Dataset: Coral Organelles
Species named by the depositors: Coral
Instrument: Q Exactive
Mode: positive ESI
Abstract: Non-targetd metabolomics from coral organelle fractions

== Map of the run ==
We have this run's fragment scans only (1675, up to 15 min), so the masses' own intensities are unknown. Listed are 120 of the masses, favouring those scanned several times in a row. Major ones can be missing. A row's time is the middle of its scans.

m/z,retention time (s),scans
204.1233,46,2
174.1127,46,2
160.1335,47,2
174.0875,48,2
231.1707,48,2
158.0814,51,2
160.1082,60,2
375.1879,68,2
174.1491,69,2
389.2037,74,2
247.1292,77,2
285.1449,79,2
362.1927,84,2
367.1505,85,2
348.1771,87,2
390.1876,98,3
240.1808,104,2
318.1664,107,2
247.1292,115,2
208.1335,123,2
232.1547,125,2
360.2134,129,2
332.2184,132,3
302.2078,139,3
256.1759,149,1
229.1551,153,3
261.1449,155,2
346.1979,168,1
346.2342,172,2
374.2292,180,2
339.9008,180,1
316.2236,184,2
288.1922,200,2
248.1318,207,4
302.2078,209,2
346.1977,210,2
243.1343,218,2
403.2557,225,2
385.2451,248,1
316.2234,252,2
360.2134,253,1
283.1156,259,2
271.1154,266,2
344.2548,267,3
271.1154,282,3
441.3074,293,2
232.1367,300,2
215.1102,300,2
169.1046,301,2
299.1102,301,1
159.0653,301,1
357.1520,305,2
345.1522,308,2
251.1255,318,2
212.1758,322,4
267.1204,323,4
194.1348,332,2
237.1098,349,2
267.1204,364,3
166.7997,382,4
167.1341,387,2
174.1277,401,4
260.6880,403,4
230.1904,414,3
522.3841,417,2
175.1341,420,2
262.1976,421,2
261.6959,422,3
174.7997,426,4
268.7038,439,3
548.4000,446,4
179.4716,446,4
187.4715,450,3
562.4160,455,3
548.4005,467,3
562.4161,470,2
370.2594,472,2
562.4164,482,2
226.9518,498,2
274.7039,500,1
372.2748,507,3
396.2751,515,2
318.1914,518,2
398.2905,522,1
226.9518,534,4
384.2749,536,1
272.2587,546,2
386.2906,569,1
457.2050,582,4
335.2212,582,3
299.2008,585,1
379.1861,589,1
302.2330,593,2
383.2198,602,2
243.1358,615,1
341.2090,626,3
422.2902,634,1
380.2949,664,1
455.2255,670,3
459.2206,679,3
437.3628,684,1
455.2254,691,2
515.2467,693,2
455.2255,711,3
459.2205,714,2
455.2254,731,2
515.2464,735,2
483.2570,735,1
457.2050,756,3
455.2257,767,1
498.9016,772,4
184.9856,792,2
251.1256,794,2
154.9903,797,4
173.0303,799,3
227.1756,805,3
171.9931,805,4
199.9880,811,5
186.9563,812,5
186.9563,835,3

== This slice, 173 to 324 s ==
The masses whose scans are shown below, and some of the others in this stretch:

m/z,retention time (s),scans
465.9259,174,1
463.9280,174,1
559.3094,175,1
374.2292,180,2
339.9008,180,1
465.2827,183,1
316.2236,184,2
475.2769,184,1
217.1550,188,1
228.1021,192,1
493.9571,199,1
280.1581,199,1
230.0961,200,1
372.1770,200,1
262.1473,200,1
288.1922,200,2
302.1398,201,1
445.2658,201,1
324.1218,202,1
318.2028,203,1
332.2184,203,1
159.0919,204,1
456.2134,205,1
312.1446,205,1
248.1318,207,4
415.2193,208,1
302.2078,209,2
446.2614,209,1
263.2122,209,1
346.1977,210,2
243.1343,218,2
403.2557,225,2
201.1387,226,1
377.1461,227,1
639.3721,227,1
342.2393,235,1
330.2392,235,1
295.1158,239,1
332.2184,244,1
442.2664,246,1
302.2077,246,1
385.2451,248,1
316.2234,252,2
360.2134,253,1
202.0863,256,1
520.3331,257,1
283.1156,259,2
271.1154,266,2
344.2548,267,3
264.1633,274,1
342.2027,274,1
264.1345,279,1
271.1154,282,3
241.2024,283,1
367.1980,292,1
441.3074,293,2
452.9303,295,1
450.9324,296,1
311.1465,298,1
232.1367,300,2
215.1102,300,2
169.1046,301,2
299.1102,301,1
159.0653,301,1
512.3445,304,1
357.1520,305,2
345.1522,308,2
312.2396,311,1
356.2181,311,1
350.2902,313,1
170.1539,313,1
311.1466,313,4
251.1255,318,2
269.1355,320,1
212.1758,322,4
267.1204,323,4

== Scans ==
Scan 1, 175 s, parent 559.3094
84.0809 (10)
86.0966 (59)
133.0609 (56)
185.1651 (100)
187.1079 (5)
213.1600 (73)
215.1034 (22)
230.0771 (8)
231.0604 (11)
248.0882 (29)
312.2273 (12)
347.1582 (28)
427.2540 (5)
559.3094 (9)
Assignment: C24H43N6O9+; most likely C24H42N6O9 as [M+H]+. No structure assigned. Likely class: Polypeptides.
Fragment ions:
84.0809: C5H10N+
86.0966: C5H12N+
133.0609: C4H9N2O3+
185.1651: C10H21N2O+
187.1079: C8H15N2O3+
213.1600: C11H21N2O2+
230.0771: C8H12N3O5+
231.0604: C8H11N2O6+
248.0882: C8H14N3O6+
347.1582: C15H25NO8+•
427.2540: C20H35N4O6+
559.3094: C24H43N6O9+ precursor

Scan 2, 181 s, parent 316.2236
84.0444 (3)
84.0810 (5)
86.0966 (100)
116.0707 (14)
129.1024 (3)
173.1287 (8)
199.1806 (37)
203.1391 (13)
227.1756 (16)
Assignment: C15H30N3O4+; most likely C15H29N3O4 as [M+H]+. No structure assigned. Likely class: Polypeptides.
Fragment ions:
84.0810: C5H10N+
86.0966: C5H12N+
116.0707: C5H10NO2+
173.1287: C8H17N2O2+
199.1806: C11H23N2O+
203.1391: C9H19N2O3+
227.1756: C12H23N2O2+
Possible structures for C15H29N3O4 [M+H]+ (probability):
Ile-Ile-Ala, CCC(C)C(N)C(=O)NC(C(=O)NC(C)C(=O)O)C(C)CC: 9%
Leu-Leu-Ala, CC(C)CC(N)C(=O)NC(CC(C)C)C(=O)NC(C)C(=O)O: 6%
Ile-Leu-Ala, CCC(C)C(N)C(=O)NC(CC(C)C)C(=O)NC(C)C(=O)O: 6%
Leu-Ile-Ala, CCC(C)C(NC(=O)C(N)CC(C)C)C(=O)NC(C)C(=O)O: 5%
other: 74%

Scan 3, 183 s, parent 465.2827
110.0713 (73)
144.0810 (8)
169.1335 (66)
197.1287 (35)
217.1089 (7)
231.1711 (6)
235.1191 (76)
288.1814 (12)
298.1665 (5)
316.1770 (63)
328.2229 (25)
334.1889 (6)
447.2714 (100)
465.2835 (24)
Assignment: C22H37N6O5+; most likely C22H36N6O5 as [M+H]+. No structure assigned. Likely class: Polypeptides.
Fragment ions:
110.0713: C5H8N3+
144.0810: C10H10N+
169.1335: C9H17N2O+
197.1287: C10H17N2O2+
217.1089: C11H13N4O+
231.1711: C11H23N2O3+
235.1191: C11H15N4O2+
316.1770: C16H22N5O2+
328.2229: C16H30N3O4+
447.2714: C22H35N6O4+
465.2835: C22H37N6O5+ precursor

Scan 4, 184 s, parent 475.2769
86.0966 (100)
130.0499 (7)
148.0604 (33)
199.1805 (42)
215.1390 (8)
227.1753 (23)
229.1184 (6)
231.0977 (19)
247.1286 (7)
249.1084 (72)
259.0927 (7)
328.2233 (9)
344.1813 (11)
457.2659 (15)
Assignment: C21H39N4O8+; most likely C21H38N4O8 as [M+H]+. No structure assigned.
Fragment ions:
86.0966: C5H12N+
130.0499: C5H8NO3+
148.0604: C5H10NO4+
199.1805: C11H23N2O+
215.1390: C10H19N2O3+
227.1753: C12H23N2O2+
229.1184: C10H17N2O4+
231.0977: C9H15N2O5+
247.1286: C10H19N2O5+
249.1084: C9H17N2O6+
259.0927: C10H15N2O6+
328.2233: C16H30N3O4+
344.1813: C15H26N3O6+
457.2659: C21H37N4O7+
Possible structures for C21H38N4O8 [M+H]+ (probability):
CCC(C)C(N)C(=O)NC(CC(C)C)C(=O)NC(C(=O)NC(CCC(=O)O)C(=O)O)C(C)O: 14%
CCC(C)C(N)C(=O)NC(C(=O)NC(C(=O)NC(CCC(=O)O)C(=O)O)C(C)O)C(C)CC (in silico): 8%
CCC(C)C(NC(=O)C(N)CC(C)C)C(=O)NC(C(=O)NC(CCC(=O)O)C(=O)O)C(C)O (in silico): 3%
other: 75%

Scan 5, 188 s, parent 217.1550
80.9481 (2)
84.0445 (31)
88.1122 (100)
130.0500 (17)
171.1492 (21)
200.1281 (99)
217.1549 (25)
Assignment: C10H21N2O3+; most likely C10H20N2O3 as [M+H]+. No structure assigned. Likely class: Carboxylic acids and derivatives.
Fragment ions:
84.0445: C4H6NO+
88.1122: C5H14N+
130.0500: C5H8NO3+
171.1492: C9H19N2O+
200.1281: C10H18NO3+
217.1549: C10H21N2O3+ precursor
Possible structures for C10H20N2O3 [M+H]+ (probability):
2-amino-5-oxo-5-(pentylamino)pentanoic acid, CCCCCNC(=O)CCC(N)C(=O)O: 17%
CC(C)CCNC(=O)CCC(N)C(=O)O (in silico): 8%
2-amino-5-(2-methylbutylamino)-5-oxopentanoic acid, CCC(C)CNC(=O)CCC(N)C(=O)O (in silico): 5%
other: 70%

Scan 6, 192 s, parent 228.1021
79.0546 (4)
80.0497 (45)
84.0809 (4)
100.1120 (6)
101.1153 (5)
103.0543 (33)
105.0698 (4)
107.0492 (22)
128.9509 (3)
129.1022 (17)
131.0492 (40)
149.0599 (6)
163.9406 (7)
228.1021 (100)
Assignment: C14H14NO2+; most likely C14H14NO2 as [M]+. No structure assigned.
Fragment ions:
79.0546: C6H7+
80.0497: C5H6N+
103.0543: C8H7+
105.0698: C8H9+
107.0492: C7H7O+
131.0492: C9H7O+
149.0599: C9H9O2+
228.1021: C14H14NO2+ precursor
Possible structures for C14H14NO2 [M]+ (probability):
O=C(O)C(Cc1ccccc1)[n+]1ccccc1 (in silico): 22%
other: 78%

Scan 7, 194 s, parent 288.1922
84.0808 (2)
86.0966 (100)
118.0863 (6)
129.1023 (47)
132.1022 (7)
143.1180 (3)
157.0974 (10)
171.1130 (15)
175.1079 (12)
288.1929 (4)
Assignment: C13H26N3O4+; most likely C13H25N3O4 as [M+H]+. No structure assigned.
Fragment ions:
86.0966: C5H12N+
118.0863: C5H12NO2+
129.1023: C6H13N2O+
132.1022: C6H14NO2+
157.0974: C7H13N2O2+
171.1130: C8H15N2O2+
175.1079: C7H15N2O3+
288.1929: C13H26N3O4+ precursor
Possible structures for C13H25N3O4 [M+H]+ (probability):
Gly-Val-Leu, CC(C)CC(NC(=O)C(NC(=O)CN)C(C)C)C(=O)O: 10%
Gly-Leu-Val, CC(C)CC(NC(=O)CN)C(=O)NC(C(=O)O)C(C)C: 8%
Leu-Gly-Val, CC(C)CC(N)C(=O)NCC(=O)NC(C(=O)O)C(C)C: 7%
Gly-Ile-Val, CCC(C)C(NC(=O)CN)C(=O)NC(C(=O)O)C(C)C: 6%
Gly-Val-Ile, CCC(C)C(NC(=O)C(NC(=O)CN)C(C)C)C(=O)O: 5%
other: 64%

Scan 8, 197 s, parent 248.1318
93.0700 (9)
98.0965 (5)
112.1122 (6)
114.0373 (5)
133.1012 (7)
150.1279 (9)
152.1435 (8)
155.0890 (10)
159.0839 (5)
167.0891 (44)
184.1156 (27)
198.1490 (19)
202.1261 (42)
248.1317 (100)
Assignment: C11H22NO3S+; most likely C11H21NO3S as [M+H]+. No structure assigned. Likely class: Carboxylic acids and derivatives.
Fragment ions:
93.0700: C7H9+
98.0965: C6H12N+
112.1122: C7H14N+
114.0373: C5H8NS+
133.1012: C10H13+
150.1279: C10H16N+
152.1435: C10H18N+
155.0890: C9H15S+
159.0839: C8H15OS+
167.0891: C10H15S+
184.1156: C10H18NS+
198.1490: C11H20NO2+
202.1261: C10H20NOS+
248.1317: C11H22NO3S+ precursor

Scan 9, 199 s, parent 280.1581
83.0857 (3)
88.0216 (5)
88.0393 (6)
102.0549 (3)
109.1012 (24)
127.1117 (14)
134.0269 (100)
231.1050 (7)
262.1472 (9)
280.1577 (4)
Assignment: C12H26NO4S+; most likely C12H25NO4S as [M+H]+. No structure assigned. Likely class: Carboxylic acids and derivatives.
Fragment ions:
88.0216: C3H6NS+
88.0393: C3H6NO2+
109.1012: C8H13+
127.1117: C8H15O+
134.0269: C4H8NO2S+
231.1050: C11H19O3S+
262.1472: C12H24NO3S+
280.1577: C12H26NO4S+ precursor

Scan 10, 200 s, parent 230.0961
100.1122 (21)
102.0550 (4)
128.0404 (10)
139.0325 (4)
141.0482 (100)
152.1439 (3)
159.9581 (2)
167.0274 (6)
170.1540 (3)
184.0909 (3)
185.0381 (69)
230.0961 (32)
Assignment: Composition C9H16N3O2S+; not identified further. Likely class: Carboxylic acids and derivatives.
Fragment ions:
100.1122: C6H14N+
102.0550: C4H8NO2+
141.0482: C6H9N2S+
167.0274: C7H7N2OS+
185.0381: C7H9N2O2S+
230.0961: C9H16N3O2S+ precursor

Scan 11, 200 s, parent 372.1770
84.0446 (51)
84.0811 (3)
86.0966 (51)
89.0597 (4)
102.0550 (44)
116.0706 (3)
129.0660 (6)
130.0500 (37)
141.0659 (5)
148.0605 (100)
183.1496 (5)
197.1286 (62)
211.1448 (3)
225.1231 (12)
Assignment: C16H26N3O7+; most likely C16H25N3O7 as [M+H]+. No structure assigned. Likely class: Polypeptides.
Fragment ions:
84.0446: C4H6NO+
86.0966: C5H12N+
102.0550: C4H8NO2+
129.0660: C5H9N2O2+
130.0500: C5H8NO3+
141.0659: C6H9N2O2+
148.0605: C5H10NO4+
183.1496: C10H19N2O+
197.1286: C10H17N2O2+
225.1231: C11H17N2O3+
Possible structures (probability):
CC(C)CC(NC(=O)C1CCC(=O)N1)C(=O)NC(CCC(=O)O)C(=O)O as [M+H]+ (in silico): 15%
Glu-Leu-Glu, CC(C)CC(NC(=O)C(N)CCC(=O)O)C(=O)NC(CCC(=O)O)C(=O)O as [M+H-H2O]+: 10%
other: 75%

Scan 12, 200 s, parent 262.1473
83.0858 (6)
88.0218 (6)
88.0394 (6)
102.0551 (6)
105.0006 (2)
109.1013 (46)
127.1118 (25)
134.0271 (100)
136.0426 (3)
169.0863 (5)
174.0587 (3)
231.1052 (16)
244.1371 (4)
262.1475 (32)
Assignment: Appears at about the same time as scan 9, and the two masses fit one molecule, C12H25NO4S, as [M+H]+ there and [M+H-H2O]+ here. That would make the ion C12H24NO3S+.
Fragment ions:
83.0858: C6H11+
88.0218: C3H6NS+
88.0394: C3H6NO2+
102.0551: C4H8NO2+
109.1013: C8H13+
127.1118: C8H15O+
134.0271: C4H8NO2S+
169.0863: C9H13O3+
231.1052: C11H19O3S+
244.1371: C12H22NO2S+
262.1475: C12H24NO3S+ precursor
Possible structures for C12H23NO3S [M+H]+ (probability):
CNC(CSC1CC(C)(C)OC1(C)C)C(=O)O (in silico): 15%
other: 85%

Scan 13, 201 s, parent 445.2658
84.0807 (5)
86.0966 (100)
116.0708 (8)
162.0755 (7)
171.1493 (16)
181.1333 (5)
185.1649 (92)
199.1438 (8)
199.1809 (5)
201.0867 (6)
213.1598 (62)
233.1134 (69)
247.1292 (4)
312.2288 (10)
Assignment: C20H37N4O7+; most likely C20H36N4O7 as [M+H]+. No structure assigned.
Fragment ions:
84.0807: C5H10N+
86.0966: C5H12N+
116.0708: C5H10NO2+
162.0755: C6H12NO4+
171.1493: C9H19N2O+
181.1333: C10H17N2O+
185.1649: C10H21N2O+
199.1438: C10H19N2O2+
199.1809: C11H23N2O+
201.0867: C8H13N2O4+
213.1598: C11H21N2O2+
233.1134: C9H17N2O5+
247.1292: C10H19N2O5+
312.2288: C16H30N3O3+
Possible structures for C20H36N4O7 [M+H]+ (probability):
CC(C)CC(N)C(=O)NC(C(=O)NC(C(=O)NC(CC(=O)O)C(=O)O)C(C)C)C(C)C (in silico): 7%
CCC(C)C(N)C(=O)NC(C(=O)NC(C(=O)NC(CC(=O)O)C(=O)O)C(C)C)C(C)C (in silico): 3%
other: 90%

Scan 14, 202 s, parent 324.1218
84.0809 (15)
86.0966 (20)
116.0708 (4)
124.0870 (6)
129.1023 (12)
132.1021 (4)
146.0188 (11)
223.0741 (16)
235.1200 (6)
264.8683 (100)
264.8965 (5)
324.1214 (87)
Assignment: Comes out with scan 9, and the two masses fit one molecule, C12H25NO4S, as [M+H]+ there and [M+2Na-H]+ here. Going by this scan only: Fragments with one fitting formula: 129.1023 C6H13N2O+, 124.0870 C6H10N3+, 86.0966 C5H12N+, 84.0809 C5H10N+. Formula: undetermined. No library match.

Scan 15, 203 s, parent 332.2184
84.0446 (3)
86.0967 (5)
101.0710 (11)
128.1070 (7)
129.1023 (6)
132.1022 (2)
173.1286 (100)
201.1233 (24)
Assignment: C15H30N3O5+; most likely C15H29N3O5 as [M+H]+. No structure assigned. Likely class: Carboxylic acids and derivatives.
Fragment ions:
86.0967: C5H12N+
101.0710: C4H9N2O+
128.1070: C7H14NO+
129.1023: C6H13N2O+
173.1286: C8H17N2O2+
201.1233: C9H17N2O3+
Possible structures for C15H29N3O5 [M+H]+ (probability):
Ser-Leu-Leu, CC(C)CC(NC(=O)C(CC(C)C)NC(=O)C(N)CO)C(=O)O: 23%
Ser-Leu-Ile, CCC(C)C(NC(=O)C(CC(C)C)NC(=O)C(N)CO)C(=O)O: 9%
Ser-Ile-Leu, CCC(C)C(NC(=O)C(N)CO)C(=O)NC(CC(C)C)C(=O)O: 7%
Ser-Ile-Ile, CCC(C)C(NC(=O)C(NC(=O)C(N)CO)C(C)CC)C(=O)O: 5%
other: 56%

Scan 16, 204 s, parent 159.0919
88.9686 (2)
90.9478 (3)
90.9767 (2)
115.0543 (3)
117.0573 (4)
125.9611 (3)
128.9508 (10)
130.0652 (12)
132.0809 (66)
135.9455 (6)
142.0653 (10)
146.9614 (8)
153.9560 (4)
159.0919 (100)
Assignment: Composition C10H11N2+; not identified further.
Fragment ions:
115.0543: C9H7+
130.0652: C9H8N+
132.0809: C9H10N+
142.0653: C10H8N+
159.0919: C10H11N2+ precursor

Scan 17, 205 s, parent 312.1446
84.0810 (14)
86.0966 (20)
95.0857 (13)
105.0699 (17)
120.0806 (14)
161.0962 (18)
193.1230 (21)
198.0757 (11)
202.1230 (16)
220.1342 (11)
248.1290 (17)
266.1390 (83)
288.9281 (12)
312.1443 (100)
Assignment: [M+H]+ of C15H21NO6. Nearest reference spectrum 3-Pyrrolidineacetic acid, 2-carboxy-4-[(1Z,3E,5R)-5-carboxy-1-methyl-1,3-hexadien-1-yl]-, (2S,3S,4S)-, CC(=CC=CC(C)C(=O)O)C1CNC(C(=O)O)C1CC(=O)O; the fit is partial, so an isomer is as likely. Belongs to Carboxylic acids and derivatives.
Fragment ions:
95.0857: C7H11+
161.0962: C11H13O+
193.1230: C12H17O2+
198.0757: C9H12NO4+
202.1230: C13H16NO+
220.1342: C13H18NO2+
248.1290: C14H18NO3+
266.1390: C14H20NO4+
312.1443: C15H22NO6+ precursor

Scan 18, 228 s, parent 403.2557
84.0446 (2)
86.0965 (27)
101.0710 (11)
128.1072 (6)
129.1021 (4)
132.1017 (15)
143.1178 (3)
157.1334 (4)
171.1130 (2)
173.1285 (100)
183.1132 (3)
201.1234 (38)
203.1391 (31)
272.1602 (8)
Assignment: Ion formula probably C18H35N4O6+.
Fragment ions:
86.0965: C5H12N+
101.0710: C4H9N2O+
128.1072: C7H14NO+
129.1021: C6H13N2O+
132.1017: C6H14NO2+
173.1285: C8H17N2O2+
201.1234: C9H17N2O3+
203.1391: C9H19N2O3+
272.1602: C12H22N3O4+

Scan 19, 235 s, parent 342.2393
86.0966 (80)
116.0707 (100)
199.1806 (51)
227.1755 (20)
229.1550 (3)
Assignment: [M+H]+ of C17H31N3O4; a weak lead is Ile-Ile-Pro, CCC(C)C(N)C(=O)NC(C(=O)N1CCCC1C(=O)O)C(C)CC or something close to it. Likely class: Carboxylic acids and derivatives.
Fragment ions:
86.0966: C5H12N+
116.0707: C5H10NO2+
199.1806: C11H23N2O+
227.1755: C12H23N2O2+
Possible structures for C17H31N3O4 [M+H]+ (probability):
Ile-Ile-Pro, CCC(C)C(N)C(=O)NC(C(=O)N1CCCC1C(=O)O)C(C)CC: 25%
Ile-Leu-Pro, CCC(C)C(N)C(=O)NC(CC(C)C)C(=O)N1CCCC1C(=O)O: 8%
Leu-Ile-Pro, CCC(C)C(NC(=O)C(N)CC(C)C)C(=O)N1CCCC1C(=O)O: 5%
Leu-Leu-Pro, CC(C)CC(N)C(=O)NC(CC(C)C)C(=O)N1CCCC1C(=O)O: 5%
other: 57%

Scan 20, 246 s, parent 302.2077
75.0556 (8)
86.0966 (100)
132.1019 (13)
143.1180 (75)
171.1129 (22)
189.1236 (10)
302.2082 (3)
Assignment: C14H28N3O4+; most likely C14H27N3O4 as [M+H]+. No structure assigned.
Fragment ions:
75.0556: C2H7N2O+
86.0966: C5H12N+
132.1019: C6H14NO2+
143.1180: C7H15N2O+
171.1129: C8H15N2O2+
189.1236: C8H17N2O3+
302.2082: C14H28N3O4+ precursor
Possible structures for C14H27N3O4 [M+H]+ (probability):
Gly-Ile-Ile, CCC(C)C(NC(=O)C(NC(=O)CN)C(C)CC)C(=O)O: 17%
Gly-Leu-Ile, CCC(C)C(NC(=O)C(CC(C)C)NC(=O)CN)C(=O)O: 5%
Gly-Ile-Leu, CCC(C)C(NC(=O)CN)C(=O)NC(CC(C)C)C(=O)O: 4%
other: 74%

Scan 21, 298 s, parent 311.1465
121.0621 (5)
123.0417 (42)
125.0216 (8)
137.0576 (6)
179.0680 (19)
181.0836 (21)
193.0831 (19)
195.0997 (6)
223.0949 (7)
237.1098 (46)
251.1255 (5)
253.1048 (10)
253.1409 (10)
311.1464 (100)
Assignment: C14H24NaO6+; most likely C14H24O6 as [M+Na]+. No structure assigned.
Fragment ions:
121.0621: C6H10NaO+
123.0417: C5H8NaO2+
125.0216: C4H6NaO3+
137.0576: C6H10NaO2+
179.0680: C8H12NaO3+
181.0836: C8H14NaO3+
193.0831: C9H14NaO3+
195.0997: C9H16NaO3+
223.0949: C10H16NaO4+
237.1098: C11H18NaO4+
251.1255: C12H20NaO4+
253.1048: C11H18NaO5+
253.1409: C12H22NaO4+
311.1464: C14H24NaO6+ precursor

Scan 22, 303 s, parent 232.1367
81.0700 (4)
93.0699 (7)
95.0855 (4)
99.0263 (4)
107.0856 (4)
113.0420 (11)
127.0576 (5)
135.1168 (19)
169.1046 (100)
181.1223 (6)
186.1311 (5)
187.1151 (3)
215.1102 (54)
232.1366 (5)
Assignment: Composition C11H22NO2S+; not identified further. Likely class: Carboxylic acids and derivatives.
Fragment ions:
93.0699: C7H9+
99.0263: C5H7S+
107.0856: C8H11+
113.0420: C6H9S+
127.0576: C7H11S+
135.1168: C10H15+
169.1046: C10H17S+
181.1223: C11H17O2+
186.1311: C10H20NS+
215.1102: C11H19O2S+
232.1366: C11H22NO2S+ precursor

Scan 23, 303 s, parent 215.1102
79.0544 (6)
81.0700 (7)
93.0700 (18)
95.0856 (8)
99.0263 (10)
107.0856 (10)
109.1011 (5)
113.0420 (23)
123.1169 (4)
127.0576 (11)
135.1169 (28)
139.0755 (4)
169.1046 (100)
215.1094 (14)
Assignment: Composition C11H19O2S+; not identified further.
Fragment ions:
79.0544: C6H7+
81.0700: C6H9+
93.0700: C7H9+
95.0856: C7H11+
99.0263: C5H7S+
107.0856: C8H11+
109.1011: C8H13+
113.0420: C6H9S+
123.1169: C9H15+
127.0576: C7H11S+
135.1169: C10H15+
139.0755: C8H11O2+
169.1046: C10H17S+
215.1094: C11H19O2S+ precursor

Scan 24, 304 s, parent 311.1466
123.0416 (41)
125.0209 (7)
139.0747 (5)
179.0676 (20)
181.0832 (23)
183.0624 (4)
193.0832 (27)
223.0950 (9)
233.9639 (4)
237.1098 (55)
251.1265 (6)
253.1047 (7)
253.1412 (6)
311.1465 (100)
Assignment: C14H24NaO6+; most likely C14H24O6 as [M+Na]+. No structure assigned.
Fragment ions:
123.0416: C5H8NaO2+
125.0209: C4H6NaO3+
139.0747: C8H11O2+
179.0676: C8H12NaO3+
181.0832: C8H14NaO3+
183.0624: C7H12NaO4+
193.0832: C9H14NaO3+
223.0950: C10H16NaO4+
237.1098: C11H18NaO4+
251.1265: C12H20NaO4+
253.1047: C11H18NaO5+
253.1412: C12H22NaO4+
311.1465: C14H24NaO6+ precursor

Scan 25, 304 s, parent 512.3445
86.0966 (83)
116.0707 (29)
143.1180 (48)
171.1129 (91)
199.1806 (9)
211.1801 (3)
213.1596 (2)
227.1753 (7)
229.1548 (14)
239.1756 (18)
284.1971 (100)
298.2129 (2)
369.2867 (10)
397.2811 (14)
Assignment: C25H46N5O6+; most likely C25H45N5O6 as [M+H]+. No structure assigned.
Fragment ions:
86.0966: C5H12N+
116.0707: C5H10NO2+
143.1180: C7H15N2O+
171.1129: C8H15N2O2+
199.1806: C11H23N2O+
227.1753: C12H23N2O2+
229.1548: C11H21N2O3+
239.1756: C13H23N2O2+
284.1971: C14H26N3O3+
369.2867: C19H37N4O3+
397.2811: C20H37N4O4+

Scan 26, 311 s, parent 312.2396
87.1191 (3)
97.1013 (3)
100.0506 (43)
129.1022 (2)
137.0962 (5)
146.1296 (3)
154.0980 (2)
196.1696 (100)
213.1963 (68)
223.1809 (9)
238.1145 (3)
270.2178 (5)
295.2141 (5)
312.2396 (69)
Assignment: Formula only (level 4): C15H29N5O2, [M+H]+.
Fragment ions:
100.0506: C3H6N3O+
137.0962: C9H13O+
196.1696: C12H22NO+
213.1963: C12H25N2O+
223.1809: C13H23N2O+
270.2178: C14H28N3O2+
295.2141: C15H27N4O2+
312.2396: C15H30N5O2+ precursor

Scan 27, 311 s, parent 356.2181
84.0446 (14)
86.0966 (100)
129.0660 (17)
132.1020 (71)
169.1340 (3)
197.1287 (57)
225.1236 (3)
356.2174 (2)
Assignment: Composition C17H30N3O5+; not identified further.
Fragment ions:
84.0446: C4H6NO+
86.0966: C5H12N+
129.0660: C5H9N2O2+
132.1020: C6H14NO2+
197.1287: C10H17N2O2+
356.2174: C17H30N3O5+ precursor

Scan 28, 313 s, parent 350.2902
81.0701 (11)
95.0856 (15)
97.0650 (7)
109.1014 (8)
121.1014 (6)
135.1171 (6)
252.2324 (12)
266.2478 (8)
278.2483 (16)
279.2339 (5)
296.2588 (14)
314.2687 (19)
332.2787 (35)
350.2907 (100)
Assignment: C18H40NO5+; most likely C18H39NO5 as [M+H]+. No structure assigned.
Fragment ions:
81.0701: C6H9+
95.0856: C7H11+
97.0650: C6H9O+
109.1014: C8H13+
121.1014: C9H13+
135.1171: C10H15+
252.2324: C16H30NO+
266.2478: C17H32NO+
278.2483: C18H32NO+
296.2588: C18H34NO2+
314.2687: C18H36NO3+
332.2787: C18H38NO4+
350.2907: C18H40NO5+ precursor

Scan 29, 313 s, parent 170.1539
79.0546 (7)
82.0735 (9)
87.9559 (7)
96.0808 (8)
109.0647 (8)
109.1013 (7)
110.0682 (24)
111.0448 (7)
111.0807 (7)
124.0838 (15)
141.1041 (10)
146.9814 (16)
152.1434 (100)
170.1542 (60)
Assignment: C10H20NO+; most likely C10H19NO as [M+H]+. No structure assigned.
Fragment ions:
79.0546: C6H7+
96.0808: C6H10N+
109.1013: C8H13+
111.0807: C7H11O+
152.1434: C10H18N+
170.1542: C10H20NO+ precursor

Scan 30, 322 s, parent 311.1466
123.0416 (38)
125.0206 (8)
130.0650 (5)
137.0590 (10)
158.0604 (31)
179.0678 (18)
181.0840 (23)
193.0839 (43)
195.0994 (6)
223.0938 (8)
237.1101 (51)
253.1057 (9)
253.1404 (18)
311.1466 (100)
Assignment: C14H24NaO6+; most likely C14H24O6 as [M+Na]+. No structure assigned.
Fragment ions:
123.0416: C5H8NaO2+
125.0206: C4H6NaO3+
137.0590: C8H9O2+
179.0678: C8H12NaO3+
181.0840: C8H14NaO3+
193.0839: C9H14NaO3+
195.0994: C9H16NaO3+
223.0938: C10H16NaO4+
237.1101: C11H18NaO4+
253.1057: C11H18NaO5+
253.1404: C12H22NaO4+
311.1466: C14H24NaO6+ precursor

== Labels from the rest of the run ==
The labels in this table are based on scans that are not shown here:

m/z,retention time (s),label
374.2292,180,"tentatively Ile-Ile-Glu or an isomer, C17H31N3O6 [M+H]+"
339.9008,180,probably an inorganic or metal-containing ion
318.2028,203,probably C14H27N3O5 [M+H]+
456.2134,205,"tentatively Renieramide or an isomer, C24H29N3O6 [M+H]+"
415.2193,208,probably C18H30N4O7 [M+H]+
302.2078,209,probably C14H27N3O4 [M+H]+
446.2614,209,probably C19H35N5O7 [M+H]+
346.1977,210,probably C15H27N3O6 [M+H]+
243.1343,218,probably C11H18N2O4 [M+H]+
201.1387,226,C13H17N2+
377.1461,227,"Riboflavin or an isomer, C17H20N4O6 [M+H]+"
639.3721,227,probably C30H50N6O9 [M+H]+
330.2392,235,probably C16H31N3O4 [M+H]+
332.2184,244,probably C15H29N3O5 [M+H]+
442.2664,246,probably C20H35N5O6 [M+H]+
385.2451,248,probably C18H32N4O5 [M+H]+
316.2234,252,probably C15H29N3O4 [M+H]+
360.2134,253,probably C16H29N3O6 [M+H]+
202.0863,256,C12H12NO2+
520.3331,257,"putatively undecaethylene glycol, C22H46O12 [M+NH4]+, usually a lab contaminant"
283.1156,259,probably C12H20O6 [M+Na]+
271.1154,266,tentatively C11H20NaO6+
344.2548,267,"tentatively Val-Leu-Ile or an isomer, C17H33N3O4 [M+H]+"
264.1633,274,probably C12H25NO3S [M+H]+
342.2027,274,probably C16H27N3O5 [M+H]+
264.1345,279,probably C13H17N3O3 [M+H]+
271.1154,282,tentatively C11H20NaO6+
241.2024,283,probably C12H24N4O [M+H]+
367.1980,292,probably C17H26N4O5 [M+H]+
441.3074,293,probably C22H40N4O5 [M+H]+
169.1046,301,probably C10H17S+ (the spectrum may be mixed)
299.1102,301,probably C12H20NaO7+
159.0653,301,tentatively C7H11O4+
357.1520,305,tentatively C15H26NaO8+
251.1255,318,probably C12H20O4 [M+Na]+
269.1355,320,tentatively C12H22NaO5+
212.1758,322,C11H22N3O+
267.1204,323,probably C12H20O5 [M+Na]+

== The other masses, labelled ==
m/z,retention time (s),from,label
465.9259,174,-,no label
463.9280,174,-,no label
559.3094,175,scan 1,probably C24H42N6O9 [M+H]+
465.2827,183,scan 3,probably C22H36N6O5 [M+H]+
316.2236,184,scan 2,probably C15H29N3O4 [M+H]+
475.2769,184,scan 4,probably C21H38N4O8 [M+H]+
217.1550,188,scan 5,probably C10H20N2O3 [M+H]+
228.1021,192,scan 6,probably C14H14NO2 [M]+
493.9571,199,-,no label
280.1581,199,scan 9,probably C12H25NO4S [M+H]+
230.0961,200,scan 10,C9H16N3O2S+
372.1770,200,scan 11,probably C16H25N3O7 [M+H]+
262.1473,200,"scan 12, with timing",probably [M+H-H2O]+ of the molecule that gives 280.1581 (C12H25NO4S)
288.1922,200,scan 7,probably C13H25N3O4 [M+H]+
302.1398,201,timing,probably [M+Na]+ of the molecule that gives 280.1581 (C12H25NO4S)
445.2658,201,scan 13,probably C20H36N4O7 [M+H]+
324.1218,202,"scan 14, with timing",probably [M+2Na-H]+ of the molecule that gives 280.1581 (C12H25NO4S)
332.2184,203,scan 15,probably C15H29N3O5 [M+H]+
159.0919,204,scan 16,C10H11N2+
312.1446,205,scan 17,"tentatively 3-Pyrrolidineacetic acid, 2-carboxy-4-[(1Z,3E,5R)-5-carboxy-1-methyl-1,3-hexadien-1-yl]-, (2S,3S,4S)- or an isomer, C15H21NO6 [M+H]+"
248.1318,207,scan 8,probably C11H21NO3S [M+H]+
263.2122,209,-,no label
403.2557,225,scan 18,tentatively C18H35N4O6+
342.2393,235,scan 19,"tentatively Ile-Ile-Pro or an isomer, C17H31N3O4 [M+H]+"
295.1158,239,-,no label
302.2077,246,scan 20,probably C14H27N3O4 [M+H]+
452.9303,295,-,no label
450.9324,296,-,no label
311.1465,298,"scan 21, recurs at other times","probably C14H24O6 [M+Na]+ (perhaps background, or a peak's tail)"
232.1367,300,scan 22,C11H22NO2S+
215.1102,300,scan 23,C11H19O2S+
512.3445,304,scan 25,probably C25H45N5O6 [M+H]+
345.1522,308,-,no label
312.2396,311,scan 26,probably C15H29N5O2 [M+H]+
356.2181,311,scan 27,C17H30N3O5+
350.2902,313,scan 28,probably C18H39NO5 [M+H]+
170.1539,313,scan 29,probably C10H19NO [M+H]+
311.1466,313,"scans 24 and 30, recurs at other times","probably C14H24O6 [M+Na]+ (perhaps background, or a peak's tail)"

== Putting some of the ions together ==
- At 199 s, 4 masses probably come from one molecule, C12H25NO4S: 280.1581 [M+H]+, 302.1398 [M+Na]+, 262.1473 [M+H-H2O]+ and 324.1218 [M+2Na-H]+.